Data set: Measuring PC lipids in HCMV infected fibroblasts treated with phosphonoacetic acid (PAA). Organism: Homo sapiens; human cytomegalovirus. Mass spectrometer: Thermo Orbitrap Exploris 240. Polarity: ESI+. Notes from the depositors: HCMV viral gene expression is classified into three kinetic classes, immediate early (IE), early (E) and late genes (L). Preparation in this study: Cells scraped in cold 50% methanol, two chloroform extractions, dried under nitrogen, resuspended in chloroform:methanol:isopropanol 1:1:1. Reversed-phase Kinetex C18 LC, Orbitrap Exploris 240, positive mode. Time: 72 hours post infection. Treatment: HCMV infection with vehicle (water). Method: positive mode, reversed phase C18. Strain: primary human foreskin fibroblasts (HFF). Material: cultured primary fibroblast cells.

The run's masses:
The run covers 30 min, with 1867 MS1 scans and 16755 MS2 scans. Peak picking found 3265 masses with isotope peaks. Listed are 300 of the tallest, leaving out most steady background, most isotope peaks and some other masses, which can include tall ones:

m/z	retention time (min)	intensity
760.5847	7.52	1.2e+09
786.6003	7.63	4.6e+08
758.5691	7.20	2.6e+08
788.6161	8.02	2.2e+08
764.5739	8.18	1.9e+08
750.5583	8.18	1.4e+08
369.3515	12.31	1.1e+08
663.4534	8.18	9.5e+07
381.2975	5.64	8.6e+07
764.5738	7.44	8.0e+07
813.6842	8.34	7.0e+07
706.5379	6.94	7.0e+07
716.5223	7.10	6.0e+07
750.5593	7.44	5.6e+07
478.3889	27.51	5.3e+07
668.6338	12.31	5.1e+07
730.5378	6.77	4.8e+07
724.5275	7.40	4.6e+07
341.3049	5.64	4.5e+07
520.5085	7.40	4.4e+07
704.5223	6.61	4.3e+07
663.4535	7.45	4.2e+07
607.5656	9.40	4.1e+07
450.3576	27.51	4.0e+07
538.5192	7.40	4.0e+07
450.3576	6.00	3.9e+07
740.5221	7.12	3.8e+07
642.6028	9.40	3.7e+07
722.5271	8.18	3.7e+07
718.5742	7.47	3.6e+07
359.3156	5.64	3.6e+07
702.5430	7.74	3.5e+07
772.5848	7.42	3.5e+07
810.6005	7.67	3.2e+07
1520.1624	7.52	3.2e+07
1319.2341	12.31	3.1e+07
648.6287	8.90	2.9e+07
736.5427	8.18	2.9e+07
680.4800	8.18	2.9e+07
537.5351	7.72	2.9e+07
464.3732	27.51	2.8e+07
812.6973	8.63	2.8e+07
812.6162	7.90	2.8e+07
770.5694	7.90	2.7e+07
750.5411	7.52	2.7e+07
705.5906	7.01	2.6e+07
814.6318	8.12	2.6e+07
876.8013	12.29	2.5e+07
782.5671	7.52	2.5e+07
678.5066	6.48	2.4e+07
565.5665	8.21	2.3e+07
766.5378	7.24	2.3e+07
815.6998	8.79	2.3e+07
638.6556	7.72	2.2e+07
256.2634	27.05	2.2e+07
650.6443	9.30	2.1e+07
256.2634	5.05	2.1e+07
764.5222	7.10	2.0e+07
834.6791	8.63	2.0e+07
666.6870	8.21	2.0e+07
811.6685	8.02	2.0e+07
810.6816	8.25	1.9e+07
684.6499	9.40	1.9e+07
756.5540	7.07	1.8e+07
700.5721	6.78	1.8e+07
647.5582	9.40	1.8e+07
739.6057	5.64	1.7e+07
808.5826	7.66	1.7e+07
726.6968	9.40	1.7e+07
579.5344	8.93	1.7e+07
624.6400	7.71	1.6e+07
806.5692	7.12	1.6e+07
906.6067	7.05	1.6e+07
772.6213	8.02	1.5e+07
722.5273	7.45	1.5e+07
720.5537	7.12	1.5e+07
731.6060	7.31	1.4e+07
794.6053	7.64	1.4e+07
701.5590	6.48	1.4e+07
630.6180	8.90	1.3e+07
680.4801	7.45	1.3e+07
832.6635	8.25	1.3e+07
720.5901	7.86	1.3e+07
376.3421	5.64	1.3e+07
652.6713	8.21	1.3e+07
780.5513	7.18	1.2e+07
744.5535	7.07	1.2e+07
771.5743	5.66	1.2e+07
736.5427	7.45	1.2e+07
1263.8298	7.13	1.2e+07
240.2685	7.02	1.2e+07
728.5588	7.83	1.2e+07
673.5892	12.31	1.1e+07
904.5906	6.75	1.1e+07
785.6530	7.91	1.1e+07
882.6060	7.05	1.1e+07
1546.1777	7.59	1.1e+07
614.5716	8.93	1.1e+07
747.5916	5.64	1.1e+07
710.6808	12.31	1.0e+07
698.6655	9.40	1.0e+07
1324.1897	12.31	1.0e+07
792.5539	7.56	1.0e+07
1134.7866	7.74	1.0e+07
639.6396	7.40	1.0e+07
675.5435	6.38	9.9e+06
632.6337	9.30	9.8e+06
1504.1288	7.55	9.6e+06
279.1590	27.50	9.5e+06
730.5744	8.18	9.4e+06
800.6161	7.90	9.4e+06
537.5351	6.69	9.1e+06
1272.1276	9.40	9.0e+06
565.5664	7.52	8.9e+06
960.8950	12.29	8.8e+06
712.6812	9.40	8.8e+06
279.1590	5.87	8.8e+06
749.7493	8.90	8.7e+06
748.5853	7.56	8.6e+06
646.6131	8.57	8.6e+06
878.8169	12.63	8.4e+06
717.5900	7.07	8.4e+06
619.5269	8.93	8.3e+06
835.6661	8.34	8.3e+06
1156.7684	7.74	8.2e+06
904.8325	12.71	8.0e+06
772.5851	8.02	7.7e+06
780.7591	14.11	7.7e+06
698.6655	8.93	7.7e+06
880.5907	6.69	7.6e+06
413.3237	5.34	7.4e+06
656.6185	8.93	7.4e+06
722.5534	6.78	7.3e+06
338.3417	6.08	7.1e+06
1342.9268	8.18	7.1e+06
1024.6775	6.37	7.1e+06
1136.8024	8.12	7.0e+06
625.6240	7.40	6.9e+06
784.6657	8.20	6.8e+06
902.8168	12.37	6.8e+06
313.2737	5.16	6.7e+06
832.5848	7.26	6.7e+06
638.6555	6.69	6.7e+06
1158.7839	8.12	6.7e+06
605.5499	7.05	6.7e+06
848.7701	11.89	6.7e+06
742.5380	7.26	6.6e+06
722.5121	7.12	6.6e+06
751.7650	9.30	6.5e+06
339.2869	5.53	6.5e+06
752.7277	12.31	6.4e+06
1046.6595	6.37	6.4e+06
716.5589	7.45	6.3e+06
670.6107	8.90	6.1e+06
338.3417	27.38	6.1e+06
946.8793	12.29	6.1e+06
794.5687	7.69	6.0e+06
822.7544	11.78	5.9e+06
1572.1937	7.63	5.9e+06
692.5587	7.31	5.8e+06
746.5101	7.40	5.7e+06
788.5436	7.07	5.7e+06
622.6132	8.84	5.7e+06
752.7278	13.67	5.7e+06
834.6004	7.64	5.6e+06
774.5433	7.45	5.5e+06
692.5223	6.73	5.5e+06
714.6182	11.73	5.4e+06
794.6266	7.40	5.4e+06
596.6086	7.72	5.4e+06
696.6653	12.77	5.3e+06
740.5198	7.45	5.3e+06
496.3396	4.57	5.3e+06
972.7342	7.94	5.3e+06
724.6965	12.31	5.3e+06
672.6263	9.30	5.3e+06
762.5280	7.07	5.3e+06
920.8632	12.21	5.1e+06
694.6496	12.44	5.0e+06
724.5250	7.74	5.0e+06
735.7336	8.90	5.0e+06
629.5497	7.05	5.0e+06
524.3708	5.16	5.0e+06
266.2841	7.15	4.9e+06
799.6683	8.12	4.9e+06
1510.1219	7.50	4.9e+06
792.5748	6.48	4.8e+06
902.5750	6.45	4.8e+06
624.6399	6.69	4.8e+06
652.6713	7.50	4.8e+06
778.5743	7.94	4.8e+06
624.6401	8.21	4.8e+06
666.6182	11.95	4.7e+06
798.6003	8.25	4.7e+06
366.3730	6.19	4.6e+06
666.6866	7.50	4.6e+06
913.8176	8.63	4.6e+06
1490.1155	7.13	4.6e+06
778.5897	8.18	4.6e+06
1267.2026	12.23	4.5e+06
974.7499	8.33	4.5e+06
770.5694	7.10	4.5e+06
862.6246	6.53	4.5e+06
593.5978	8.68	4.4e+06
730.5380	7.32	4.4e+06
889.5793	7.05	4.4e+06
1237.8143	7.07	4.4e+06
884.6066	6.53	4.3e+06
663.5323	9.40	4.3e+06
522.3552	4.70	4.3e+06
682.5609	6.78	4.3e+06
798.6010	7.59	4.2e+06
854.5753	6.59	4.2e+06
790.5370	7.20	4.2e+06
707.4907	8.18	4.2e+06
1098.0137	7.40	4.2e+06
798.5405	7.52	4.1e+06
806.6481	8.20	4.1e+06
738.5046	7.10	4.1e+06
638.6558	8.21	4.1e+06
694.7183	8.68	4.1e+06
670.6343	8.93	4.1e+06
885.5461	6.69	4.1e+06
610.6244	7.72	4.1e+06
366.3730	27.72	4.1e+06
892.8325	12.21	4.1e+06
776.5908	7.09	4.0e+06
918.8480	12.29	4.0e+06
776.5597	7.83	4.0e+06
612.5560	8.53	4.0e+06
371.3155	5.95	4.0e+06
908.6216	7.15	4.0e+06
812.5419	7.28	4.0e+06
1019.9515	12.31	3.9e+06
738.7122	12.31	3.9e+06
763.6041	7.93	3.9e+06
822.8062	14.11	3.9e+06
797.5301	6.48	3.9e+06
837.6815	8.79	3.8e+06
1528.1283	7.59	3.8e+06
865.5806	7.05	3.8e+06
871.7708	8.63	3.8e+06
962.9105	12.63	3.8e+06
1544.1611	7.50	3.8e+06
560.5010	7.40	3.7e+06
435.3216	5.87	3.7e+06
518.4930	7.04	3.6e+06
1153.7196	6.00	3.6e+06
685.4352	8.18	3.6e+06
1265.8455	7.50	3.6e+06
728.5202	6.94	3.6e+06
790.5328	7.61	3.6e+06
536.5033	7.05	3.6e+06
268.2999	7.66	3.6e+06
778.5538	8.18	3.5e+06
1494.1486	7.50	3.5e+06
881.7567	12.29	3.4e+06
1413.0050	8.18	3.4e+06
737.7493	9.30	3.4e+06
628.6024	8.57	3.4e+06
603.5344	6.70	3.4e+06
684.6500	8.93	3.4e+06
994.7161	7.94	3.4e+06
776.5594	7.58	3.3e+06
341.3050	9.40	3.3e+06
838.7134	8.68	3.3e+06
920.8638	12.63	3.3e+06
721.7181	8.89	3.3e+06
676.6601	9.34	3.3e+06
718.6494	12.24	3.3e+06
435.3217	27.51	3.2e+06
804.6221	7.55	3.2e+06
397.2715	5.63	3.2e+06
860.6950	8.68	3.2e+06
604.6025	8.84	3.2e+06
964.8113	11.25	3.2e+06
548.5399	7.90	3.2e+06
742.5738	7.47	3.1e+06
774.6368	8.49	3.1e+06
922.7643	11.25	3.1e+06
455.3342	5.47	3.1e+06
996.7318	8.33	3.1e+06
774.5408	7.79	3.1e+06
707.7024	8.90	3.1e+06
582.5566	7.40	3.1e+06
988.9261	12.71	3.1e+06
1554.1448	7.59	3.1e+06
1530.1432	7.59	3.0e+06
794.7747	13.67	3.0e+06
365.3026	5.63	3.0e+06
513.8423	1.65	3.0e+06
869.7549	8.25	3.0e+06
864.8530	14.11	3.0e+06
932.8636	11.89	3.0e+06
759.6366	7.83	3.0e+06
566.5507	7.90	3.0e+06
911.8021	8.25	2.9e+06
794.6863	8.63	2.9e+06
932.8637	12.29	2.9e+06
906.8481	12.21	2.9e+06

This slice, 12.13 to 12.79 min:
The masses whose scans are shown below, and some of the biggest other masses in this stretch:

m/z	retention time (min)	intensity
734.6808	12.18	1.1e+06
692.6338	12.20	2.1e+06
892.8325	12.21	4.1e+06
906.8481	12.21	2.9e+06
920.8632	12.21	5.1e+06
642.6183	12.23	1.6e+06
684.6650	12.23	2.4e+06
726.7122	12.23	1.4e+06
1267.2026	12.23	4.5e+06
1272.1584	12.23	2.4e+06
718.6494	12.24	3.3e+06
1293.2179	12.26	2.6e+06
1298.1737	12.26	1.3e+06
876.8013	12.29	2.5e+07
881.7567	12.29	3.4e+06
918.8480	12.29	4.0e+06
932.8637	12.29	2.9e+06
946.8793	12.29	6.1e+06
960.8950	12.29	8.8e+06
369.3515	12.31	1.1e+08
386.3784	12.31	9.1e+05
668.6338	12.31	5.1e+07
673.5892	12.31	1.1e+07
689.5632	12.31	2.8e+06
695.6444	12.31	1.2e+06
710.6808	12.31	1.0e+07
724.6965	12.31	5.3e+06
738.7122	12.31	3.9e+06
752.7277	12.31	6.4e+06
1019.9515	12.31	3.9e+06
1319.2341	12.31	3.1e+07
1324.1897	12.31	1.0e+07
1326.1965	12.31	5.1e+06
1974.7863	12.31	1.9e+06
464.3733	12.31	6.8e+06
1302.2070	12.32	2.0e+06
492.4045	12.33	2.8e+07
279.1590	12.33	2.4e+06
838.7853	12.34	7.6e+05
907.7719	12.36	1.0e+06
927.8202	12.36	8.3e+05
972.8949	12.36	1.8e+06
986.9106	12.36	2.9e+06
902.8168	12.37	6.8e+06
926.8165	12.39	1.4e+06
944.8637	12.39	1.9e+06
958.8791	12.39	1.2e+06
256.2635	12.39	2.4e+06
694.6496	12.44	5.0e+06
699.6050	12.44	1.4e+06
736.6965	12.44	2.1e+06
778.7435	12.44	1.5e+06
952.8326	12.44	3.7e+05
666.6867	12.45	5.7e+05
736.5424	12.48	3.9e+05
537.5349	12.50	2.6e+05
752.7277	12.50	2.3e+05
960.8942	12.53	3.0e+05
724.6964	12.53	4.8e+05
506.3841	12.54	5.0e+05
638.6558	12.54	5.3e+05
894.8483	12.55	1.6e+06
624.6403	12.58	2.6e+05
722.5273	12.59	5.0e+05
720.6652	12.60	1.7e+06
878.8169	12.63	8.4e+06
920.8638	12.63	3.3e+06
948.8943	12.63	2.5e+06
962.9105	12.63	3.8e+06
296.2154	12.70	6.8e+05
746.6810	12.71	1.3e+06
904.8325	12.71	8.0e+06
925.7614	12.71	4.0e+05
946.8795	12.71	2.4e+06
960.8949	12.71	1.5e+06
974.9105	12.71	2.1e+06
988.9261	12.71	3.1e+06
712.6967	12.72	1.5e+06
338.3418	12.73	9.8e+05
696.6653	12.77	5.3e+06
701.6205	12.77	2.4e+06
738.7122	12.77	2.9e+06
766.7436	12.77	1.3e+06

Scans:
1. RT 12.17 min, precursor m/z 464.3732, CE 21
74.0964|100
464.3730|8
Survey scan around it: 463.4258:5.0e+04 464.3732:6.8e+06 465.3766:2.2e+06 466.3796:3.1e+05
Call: Tentative composition C28H50NO4+. (p = 0.78).
Peaks: 74.0964: C4H12N+ | 464.3730: precursor

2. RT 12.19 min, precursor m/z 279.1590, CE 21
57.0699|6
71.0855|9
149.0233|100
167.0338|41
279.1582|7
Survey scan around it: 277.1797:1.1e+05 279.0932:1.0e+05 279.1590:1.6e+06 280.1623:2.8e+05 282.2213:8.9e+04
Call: [M+H]+ of C16H22O4; best candidate, uncertain: MEHP, CCCCC(CC)COC(=O)c1ccccc1C(=O)O. (p = 0.67).
Peaks: 57.0699: C4H9+ | 71.0855: C5H11+ | 149.0233: C8H5O3+ | 167.0338: C8H7O4+ | 279.1582: precursor
Ranked candidates for C16H22O4 [M+H]+: MEHP, CCCCC(CC)COC(=O)c1ccccc1C(=O)O 67% | Octyl hydrogen phthalate, CCCCCCCCOC(=O)c1ccccc1C(=O)O 4% | none of these 29%

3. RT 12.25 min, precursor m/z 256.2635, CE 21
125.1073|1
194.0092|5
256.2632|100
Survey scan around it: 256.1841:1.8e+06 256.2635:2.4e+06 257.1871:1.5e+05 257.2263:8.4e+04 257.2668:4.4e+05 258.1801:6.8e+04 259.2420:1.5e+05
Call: The ion is C16H34NO+. Possibly formed in the source.

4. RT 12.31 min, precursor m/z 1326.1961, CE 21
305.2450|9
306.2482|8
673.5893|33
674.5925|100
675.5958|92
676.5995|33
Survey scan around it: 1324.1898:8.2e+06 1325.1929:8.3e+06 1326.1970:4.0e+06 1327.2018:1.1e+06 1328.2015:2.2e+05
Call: Tentative composition C90H156NaO4+. What was isolated is the M+2 isotope of that ion.

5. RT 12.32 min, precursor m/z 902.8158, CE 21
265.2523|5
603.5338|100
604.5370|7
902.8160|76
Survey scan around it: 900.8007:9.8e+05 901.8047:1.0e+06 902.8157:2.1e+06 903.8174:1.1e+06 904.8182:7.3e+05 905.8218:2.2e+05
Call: Level 3: TG 54:3 | C57H104O6 | [M+NH4]+. Sum composition; the individual chains are not resolved.
Peaks: 265.2523: C18H33O+ | 603.5338: C39H71O4+ | 902.8160: precursor

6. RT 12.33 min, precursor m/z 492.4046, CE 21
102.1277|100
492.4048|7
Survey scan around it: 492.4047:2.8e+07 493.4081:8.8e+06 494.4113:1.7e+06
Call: Tentative composition C30H54NO4+. A better scan would help confirm this. (p = 0.80)

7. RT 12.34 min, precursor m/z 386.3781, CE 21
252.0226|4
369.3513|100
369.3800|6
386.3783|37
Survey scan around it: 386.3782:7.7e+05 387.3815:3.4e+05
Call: The ion is C27H48N+. (p = 1.00).
Peaks: 369.3513: C27H45+ | 386.3783: precursor

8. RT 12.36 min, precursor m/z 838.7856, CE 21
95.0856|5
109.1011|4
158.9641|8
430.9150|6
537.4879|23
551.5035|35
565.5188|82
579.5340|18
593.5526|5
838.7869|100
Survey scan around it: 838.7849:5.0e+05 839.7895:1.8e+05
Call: [M+NH4]+ of TG 49:0, C52H100O6 (rule-based lipid annotation). Sum composition; the individual chains are not resolved.
Peaks: 95.0856: C7H11+ | 109.1011: C8H13+ | 537.4879: C34H65O4+ | 551.5035: C35H67O4+ | 565.5188: C36H69O4+ | 579.5340: C37H71O4+ | 838.7869: precursor

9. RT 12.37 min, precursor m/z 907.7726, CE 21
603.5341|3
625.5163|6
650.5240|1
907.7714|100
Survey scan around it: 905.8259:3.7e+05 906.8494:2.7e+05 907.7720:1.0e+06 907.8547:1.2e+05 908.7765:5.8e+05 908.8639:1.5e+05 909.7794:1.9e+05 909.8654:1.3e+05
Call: Elutes with scan 5, and the two masses fit one molecule, C57H104O6, as [M+NH4]+ there and [M+Na]+ here. The ion is then C57H104NaO6+.
Peaks: 603.5341: C39H71O4+ | 625.5163: C39H70NaO4+ | 907.7714: precursor

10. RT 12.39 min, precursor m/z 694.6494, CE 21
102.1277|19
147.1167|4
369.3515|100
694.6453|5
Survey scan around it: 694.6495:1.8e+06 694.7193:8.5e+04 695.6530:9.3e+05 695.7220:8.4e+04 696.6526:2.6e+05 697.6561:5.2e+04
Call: The ion is C47H84NO2+. (p = 1.00). Class: Steroids and steroid derivatives.
Peaks: 147.1167: C11H15+ | 369.3515: C27H45+ | 694.6453: precursor

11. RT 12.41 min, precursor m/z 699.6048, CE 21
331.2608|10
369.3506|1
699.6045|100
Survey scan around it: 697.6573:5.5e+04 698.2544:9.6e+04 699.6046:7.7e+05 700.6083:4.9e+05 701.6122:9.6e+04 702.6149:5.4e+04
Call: [M+Na]+ of CE 20:2, C47H80O2. (p = 0.90).
Peaks: 331.2608: C20H36NaO2+ | 369.3506: C27H45+ | 699.6045: precursor

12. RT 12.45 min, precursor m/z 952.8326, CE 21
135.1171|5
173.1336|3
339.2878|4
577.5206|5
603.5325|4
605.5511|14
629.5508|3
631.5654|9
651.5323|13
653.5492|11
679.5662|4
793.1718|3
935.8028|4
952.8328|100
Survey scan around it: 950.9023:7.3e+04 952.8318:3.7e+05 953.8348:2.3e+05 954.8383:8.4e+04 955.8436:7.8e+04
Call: The ion is C61H110NO6+. (p = 1.00). Class: Glycerolipids.
Peaks: 135.1171: C10H15+ | 577.5206: C37H69O4+ | 605.5511: C39H73O4+ | 629.5508: C41H73O4+ | 631.5654: C41H75O4+ | 653.5492: C43H73O4+ | 679.5662: C45H75O4+ | 952.8328: precursor

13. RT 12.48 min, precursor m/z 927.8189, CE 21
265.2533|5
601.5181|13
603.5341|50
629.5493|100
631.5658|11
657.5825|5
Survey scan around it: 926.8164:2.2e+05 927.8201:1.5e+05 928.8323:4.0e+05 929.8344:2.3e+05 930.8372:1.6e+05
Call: Tentative composition C59H108NO6+.

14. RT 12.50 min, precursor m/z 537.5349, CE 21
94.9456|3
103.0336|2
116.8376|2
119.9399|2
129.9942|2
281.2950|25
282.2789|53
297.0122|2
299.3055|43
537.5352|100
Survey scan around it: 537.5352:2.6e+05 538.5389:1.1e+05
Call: [M+H]+ of C34H68N2O2; probably N-[2-(hexadecanoylamino)ethyl]hexadecanamide, CCCCCCCCCCCCCCCC(=O)NCCNC(=O)CCCCCCCCCCCCCCC or a near isomer. (p = 0.71).
Peaks: 281.2950: C18H37N2+ | 282.2789: C18H36NO+ | 299.3055: C18H39N2O+ | 537.5352: precursor

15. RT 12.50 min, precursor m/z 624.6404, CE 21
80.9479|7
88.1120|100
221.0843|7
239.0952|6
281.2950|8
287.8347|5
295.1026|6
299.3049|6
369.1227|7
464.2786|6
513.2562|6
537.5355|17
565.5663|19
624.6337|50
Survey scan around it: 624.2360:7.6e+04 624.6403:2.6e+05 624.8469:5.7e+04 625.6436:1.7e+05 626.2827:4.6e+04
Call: Losses from the precursor: C3H9N to 565.5663. Ranked ion formulas (unconfirmed): C39H82N3O2+ 0.19. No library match.

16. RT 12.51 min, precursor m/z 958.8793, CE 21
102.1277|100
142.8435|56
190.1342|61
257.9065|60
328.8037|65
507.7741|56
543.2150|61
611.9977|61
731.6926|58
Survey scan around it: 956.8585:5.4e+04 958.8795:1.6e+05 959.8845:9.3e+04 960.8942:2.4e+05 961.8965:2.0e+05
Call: Tentative composition C61H116NO6+.

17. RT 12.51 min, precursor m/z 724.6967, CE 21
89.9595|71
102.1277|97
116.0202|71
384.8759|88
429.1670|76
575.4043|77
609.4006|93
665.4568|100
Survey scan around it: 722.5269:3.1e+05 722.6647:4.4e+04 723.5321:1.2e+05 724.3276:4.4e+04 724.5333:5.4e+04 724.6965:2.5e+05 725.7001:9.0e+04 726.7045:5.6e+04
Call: Tentative composition C49H90NO2+. A better scan would help confirm this.

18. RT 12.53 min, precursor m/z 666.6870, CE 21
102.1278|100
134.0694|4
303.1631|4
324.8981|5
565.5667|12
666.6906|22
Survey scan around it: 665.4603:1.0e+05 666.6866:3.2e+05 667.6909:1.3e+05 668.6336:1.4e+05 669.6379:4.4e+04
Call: Ranked ion formulas (unconfirmed): C42H88N3O2+ 0.19. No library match.

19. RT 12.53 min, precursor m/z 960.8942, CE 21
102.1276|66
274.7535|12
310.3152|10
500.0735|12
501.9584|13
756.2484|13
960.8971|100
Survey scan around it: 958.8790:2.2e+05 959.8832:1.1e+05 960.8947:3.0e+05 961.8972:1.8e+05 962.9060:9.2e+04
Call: Tentative composition C61H118NO6+. A better scan would help confirm this. (p = 0.83)

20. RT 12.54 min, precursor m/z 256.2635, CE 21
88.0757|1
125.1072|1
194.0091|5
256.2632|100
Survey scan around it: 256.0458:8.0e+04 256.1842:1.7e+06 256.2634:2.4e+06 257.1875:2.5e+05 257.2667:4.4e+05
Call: The ion is C16H34NO+. Possibly formed in the source.

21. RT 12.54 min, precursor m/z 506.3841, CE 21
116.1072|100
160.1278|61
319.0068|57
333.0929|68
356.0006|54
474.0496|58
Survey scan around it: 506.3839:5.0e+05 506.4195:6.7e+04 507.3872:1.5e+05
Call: Tentative composition C30H52NO5+. Much of the strong signal is not assigned to this ion.

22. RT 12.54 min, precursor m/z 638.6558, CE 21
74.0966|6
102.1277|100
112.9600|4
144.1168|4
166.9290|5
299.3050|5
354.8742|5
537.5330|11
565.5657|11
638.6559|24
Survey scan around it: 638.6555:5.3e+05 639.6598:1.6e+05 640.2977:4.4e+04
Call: Ranked ion formulas (unconfirmed): C40H84N3O2+ 0.49. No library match.

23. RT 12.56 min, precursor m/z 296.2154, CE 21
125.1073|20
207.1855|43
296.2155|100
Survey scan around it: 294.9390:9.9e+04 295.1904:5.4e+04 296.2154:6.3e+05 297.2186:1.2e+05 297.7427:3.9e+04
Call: Tentative composition C16H30N3S+. (p = 0.52).
Peaks: 125.1073: C7H13N2+ | 207.1855: C13H23N2+ | 296.2155: precursor

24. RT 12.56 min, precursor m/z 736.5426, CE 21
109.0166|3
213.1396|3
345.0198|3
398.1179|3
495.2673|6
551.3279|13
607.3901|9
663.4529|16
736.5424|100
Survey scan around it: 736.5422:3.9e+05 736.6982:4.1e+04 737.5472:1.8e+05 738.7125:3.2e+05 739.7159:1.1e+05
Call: Tentative composition C51H71NNaO+. A better scan would help confirm this. (p = 0.81).
Peaks: 551.3279: C39H44NaO+ | 607.3901: C43H52NaO+ | 663.4529: C47H60NaO+ | 736.5424: precursor

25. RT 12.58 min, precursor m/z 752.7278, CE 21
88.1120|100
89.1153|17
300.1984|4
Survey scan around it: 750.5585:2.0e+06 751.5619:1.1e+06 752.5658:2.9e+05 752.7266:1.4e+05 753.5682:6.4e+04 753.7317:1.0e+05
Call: Tentative composition C51H94NO2+. (p = 0.74) The spectrum may be mixed.

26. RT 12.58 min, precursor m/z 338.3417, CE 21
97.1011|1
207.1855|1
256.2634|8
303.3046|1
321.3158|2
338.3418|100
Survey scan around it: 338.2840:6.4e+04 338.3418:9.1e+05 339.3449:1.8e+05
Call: C22H44NO+; most likely C22H43NO as [M+H]+. No structure assigned. (p = 0.89).
Peaks: 97.1011: C7H13+ | 256.2634: C16H34NO+ | 303.3046: C22H39+ | 321.3158: C22H41O+ | 338.3418: precursor

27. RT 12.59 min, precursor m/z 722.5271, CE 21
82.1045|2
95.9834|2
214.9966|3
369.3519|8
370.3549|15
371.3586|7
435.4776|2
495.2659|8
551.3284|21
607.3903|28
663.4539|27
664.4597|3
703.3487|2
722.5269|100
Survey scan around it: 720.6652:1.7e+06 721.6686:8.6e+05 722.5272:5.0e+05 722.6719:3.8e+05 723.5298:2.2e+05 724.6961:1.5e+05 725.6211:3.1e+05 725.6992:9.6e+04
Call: Losses from the precursor: C3H9N to 663.4539. No confident formula. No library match.

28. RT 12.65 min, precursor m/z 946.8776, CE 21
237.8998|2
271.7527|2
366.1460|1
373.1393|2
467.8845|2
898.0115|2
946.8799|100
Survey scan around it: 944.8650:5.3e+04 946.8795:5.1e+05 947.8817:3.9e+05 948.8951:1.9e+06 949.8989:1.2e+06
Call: Tentative composition C60H116NO6+. A better scan would help confirm this.

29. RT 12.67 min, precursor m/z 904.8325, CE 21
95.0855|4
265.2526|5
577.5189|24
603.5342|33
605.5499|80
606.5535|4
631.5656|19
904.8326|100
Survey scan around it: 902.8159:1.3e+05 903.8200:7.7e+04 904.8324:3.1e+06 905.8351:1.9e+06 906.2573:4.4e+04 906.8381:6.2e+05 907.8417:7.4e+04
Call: Level 3: TG 54:2 | C57H106O6 | [M+NH4]+. Only the total of carbons and double bonds is known.
Peaks: 95.0855: C7H11+ | 265.2526: C18H33O+ | 577.5189: C37H69O4+ | 603.5342: C39H71O4+ | 605.5499: C39H73O4+ | 631.5656: C41H75O4+ | 904.8326: precursor

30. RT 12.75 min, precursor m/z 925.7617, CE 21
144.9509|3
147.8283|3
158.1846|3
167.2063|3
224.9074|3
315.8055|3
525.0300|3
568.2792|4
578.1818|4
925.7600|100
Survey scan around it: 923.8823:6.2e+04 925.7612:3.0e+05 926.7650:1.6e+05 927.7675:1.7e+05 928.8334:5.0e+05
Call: Comes out with scan 29, and together they fit one molecule, C57H106O6, as [M+NH4]+ there and [M+K]+ here. The ion is then C57H106KO6+.

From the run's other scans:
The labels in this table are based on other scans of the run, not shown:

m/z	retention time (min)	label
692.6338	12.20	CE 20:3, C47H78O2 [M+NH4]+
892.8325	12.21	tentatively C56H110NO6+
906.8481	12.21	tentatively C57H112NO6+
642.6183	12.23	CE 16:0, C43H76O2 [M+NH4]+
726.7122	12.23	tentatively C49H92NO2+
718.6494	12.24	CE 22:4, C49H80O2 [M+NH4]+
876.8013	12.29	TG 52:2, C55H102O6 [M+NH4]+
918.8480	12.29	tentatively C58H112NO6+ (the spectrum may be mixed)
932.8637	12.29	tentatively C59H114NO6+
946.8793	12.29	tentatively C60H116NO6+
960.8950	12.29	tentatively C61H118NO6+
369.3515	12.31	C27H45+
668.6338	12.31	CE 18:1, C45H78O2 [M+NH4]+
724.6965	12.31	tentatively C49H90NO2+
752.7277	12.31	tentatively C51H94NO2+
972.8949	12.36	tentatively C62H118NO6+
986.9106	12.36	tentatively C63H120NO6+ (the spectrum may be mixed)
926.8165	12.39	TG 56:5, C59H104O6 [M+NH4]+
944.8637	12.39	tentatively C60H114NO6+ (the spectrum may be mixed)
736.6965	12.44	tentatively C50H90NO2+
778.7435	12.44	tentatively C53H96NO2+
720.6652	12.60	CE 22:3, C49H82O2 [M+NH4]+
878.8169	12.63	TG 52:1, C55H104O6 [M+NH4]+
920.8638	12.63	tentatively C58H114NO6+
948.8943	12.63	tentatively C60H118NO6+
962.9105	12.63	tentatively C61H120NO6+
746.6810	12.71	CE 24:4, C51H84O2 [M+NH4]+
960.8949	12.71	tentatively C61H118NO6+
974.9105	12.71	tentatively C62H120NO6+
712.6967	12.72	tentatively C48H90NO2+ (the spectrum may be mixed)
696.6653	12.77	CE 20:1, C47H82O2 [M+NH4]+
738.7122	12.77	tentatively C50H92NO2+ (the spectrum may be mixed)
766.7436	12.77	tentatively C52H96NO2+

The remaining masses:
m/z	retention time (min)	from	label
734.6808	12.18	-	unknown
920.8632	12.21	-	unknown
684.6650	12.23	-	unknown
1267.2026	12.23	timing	probably [2M+NH4]+ of the molecule that gives 642.6183 (CE 16:0)
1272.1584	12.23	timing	probably [2M+Na]+ of the molecule that gives 642.6183 (CE 16:0)
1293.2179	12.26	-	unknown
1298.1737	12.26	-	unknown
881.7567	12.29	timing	probably [M+Na]+ of the molecule that gives 876.8013 (TG 52:2)
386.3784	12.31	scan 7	C27H48N+
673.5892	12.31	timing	probably [M+Na]+ of the molecule that gives 668.6338 (CE 18:1)
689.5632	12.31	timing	probably [M+K]+ of the molecule that gives 668.6338 (CE 18:1)
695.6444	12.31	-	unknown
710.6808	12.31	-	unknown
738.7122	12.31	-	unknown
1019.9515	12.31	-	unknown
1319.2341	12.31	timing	probably [2M+NH4]+ of the molecule that gives 668.6338 (CE 18:1)
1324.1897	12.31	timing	probably [2M+Na]+ of the molecule that gives 668.6338 (CE 18:1)
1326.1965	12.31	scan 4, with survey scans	probably an isotope peak of 1324.1897
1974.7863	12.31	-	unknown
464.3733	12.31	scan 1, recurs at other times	tentatively C28H50NO4+ (perhaps background, or a peak's tail)
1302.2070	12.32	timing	probably [2M+H]+ of the molecule that gives 668.6338 (CE 18:1)
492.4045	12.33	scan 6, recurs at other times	tentatively C30H54NO4+ (perhaps background, or a peak's tail)
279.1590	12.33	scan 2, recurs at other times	tentatively MEHP, C16H22O4 [M+H]+, usually a lab contaminant (perhaps background, or a peak's tail)
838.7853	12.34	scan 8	TG 49:0, C52H100O6 [M+NH4]+
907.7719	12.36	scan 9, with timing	probably [M+Na]+ of the molecule that gives 902.8168 (TG 54:3)
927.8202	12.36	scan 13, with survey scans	probably an isotope peak of 926.8165
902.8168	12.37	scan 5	TG 54:3, C57H104O6 [M+NH4]+
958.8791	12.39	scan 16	tentatively C61H116NO6+
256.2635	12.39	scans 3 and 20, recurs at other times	probably C16H34NO+ (perhaps background, or a peak's tail)
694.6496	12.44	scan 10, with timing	probably [M+NH4]+ of the molecule that gives 699.6050 (CE 20:2)
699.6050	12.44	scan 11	CE 20:2, C47H80O2 [M+Na]+
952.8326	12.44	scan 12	C61H110NO6+
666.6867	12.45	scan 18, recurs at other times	unknown (perhaps background, or a peak's tail)
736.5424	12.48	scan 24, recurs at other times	tentatively C51H71NNaO+ (perhaps background, or a peak's tail)
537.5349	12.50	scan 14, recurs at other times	likely N-[2-(hexadecanoylamino)ethyl]hexadecanamide or an isomer, C34H68N2O2 [M+H]+, usually a lab contaminant (perhaps background, or a peak's tail)
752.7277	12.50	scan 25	tentatively C51H94NO2+ (the spectrum may be mixed)
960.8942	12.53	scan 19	tentatively C61H118NO6+
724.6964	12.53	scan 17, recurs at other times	tentatively C49H90NO2+ (perhaps background, or a peak's tail)
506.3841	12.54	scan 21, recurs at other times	tentatively C30H52NO5+ (the spectrum may be mixed) (perhaps background, or a peak's tail)
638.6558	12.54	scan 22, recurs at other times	unknown (perhaps background, or a peak's tail)
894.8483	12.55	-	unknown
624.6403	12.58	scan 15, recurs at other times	unknown (perhaps background, or a peak's tail)
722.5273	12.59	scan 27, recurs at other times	unknown (perhaps background, or a peak's tail)
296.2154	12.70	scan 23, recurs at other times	tentatively C16H30N3S+ (perhaps background, or a peak's tail)
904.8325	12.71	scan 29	TG 54:2, C57H106O6 [M+NH4]+
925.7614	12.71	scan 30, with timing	probably [M+K]+ of the molecule that gives 904.8325 (TG 54:2)
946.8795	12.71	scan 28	tentatively C60H116NO6+
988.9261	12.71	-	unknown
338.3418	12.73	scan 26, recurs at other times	probably C22H43NO [M+H]+ (perhaps background, or a peak's tail)
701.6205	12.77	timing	probably [M+Na]+ of the molecule that gives 696.6653 (CE 20:1)

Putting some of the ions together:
- At 12.23 min, 3 masses probably come from one molecule, CE 16:0 (C43H76O2): 642.6183 [M+NH4]+, 1272.1584 [2M+Na]+ and 1267.2026 [2M+NH4]+.
- At 12.29 min, 2 masses probably come from one molecule, TG 52:2 (C55H102O6): 876.8013 [M+NH4]+ and 881.7567 [M+Na]+.
- At 12.31 min, 6 masses probably come from one molecule, CE 18:1 (C45H78O2): 668.6338 [M+NH4]+, 673.5892 [M+Na]+, 689.5632 [M+K]+, 1302.2070 [2M+H]+, 1324.1897 [2M+Na]+ and 1319.2341 [2M+NH4]+.
- At 12.37 min, 2 masses probably come from one molecule, TG 54:3 (C57H104O6): 902.8168 [M+NH4]+ and 907.7719 [M+Na]+.
- At 12.44 min, 2 masses probably come from one molecule, CE 20:2 (C47H80O2): 699.6050 [M+Na]+ and 694.6496 [M+NH4]+.
- At 12.71 min, 2 masses probably come from one molecule, TG 54:2 (C57H106O6): 904.8325 [M+NH4]+ and 925.7614 [M+K]+.
- At 12.77 min, 2 masses probably come from one molecule, CE 20:1 (C47H82O2): 696.6653 [M+NH4]+ and 701.6205 [M+Na]+.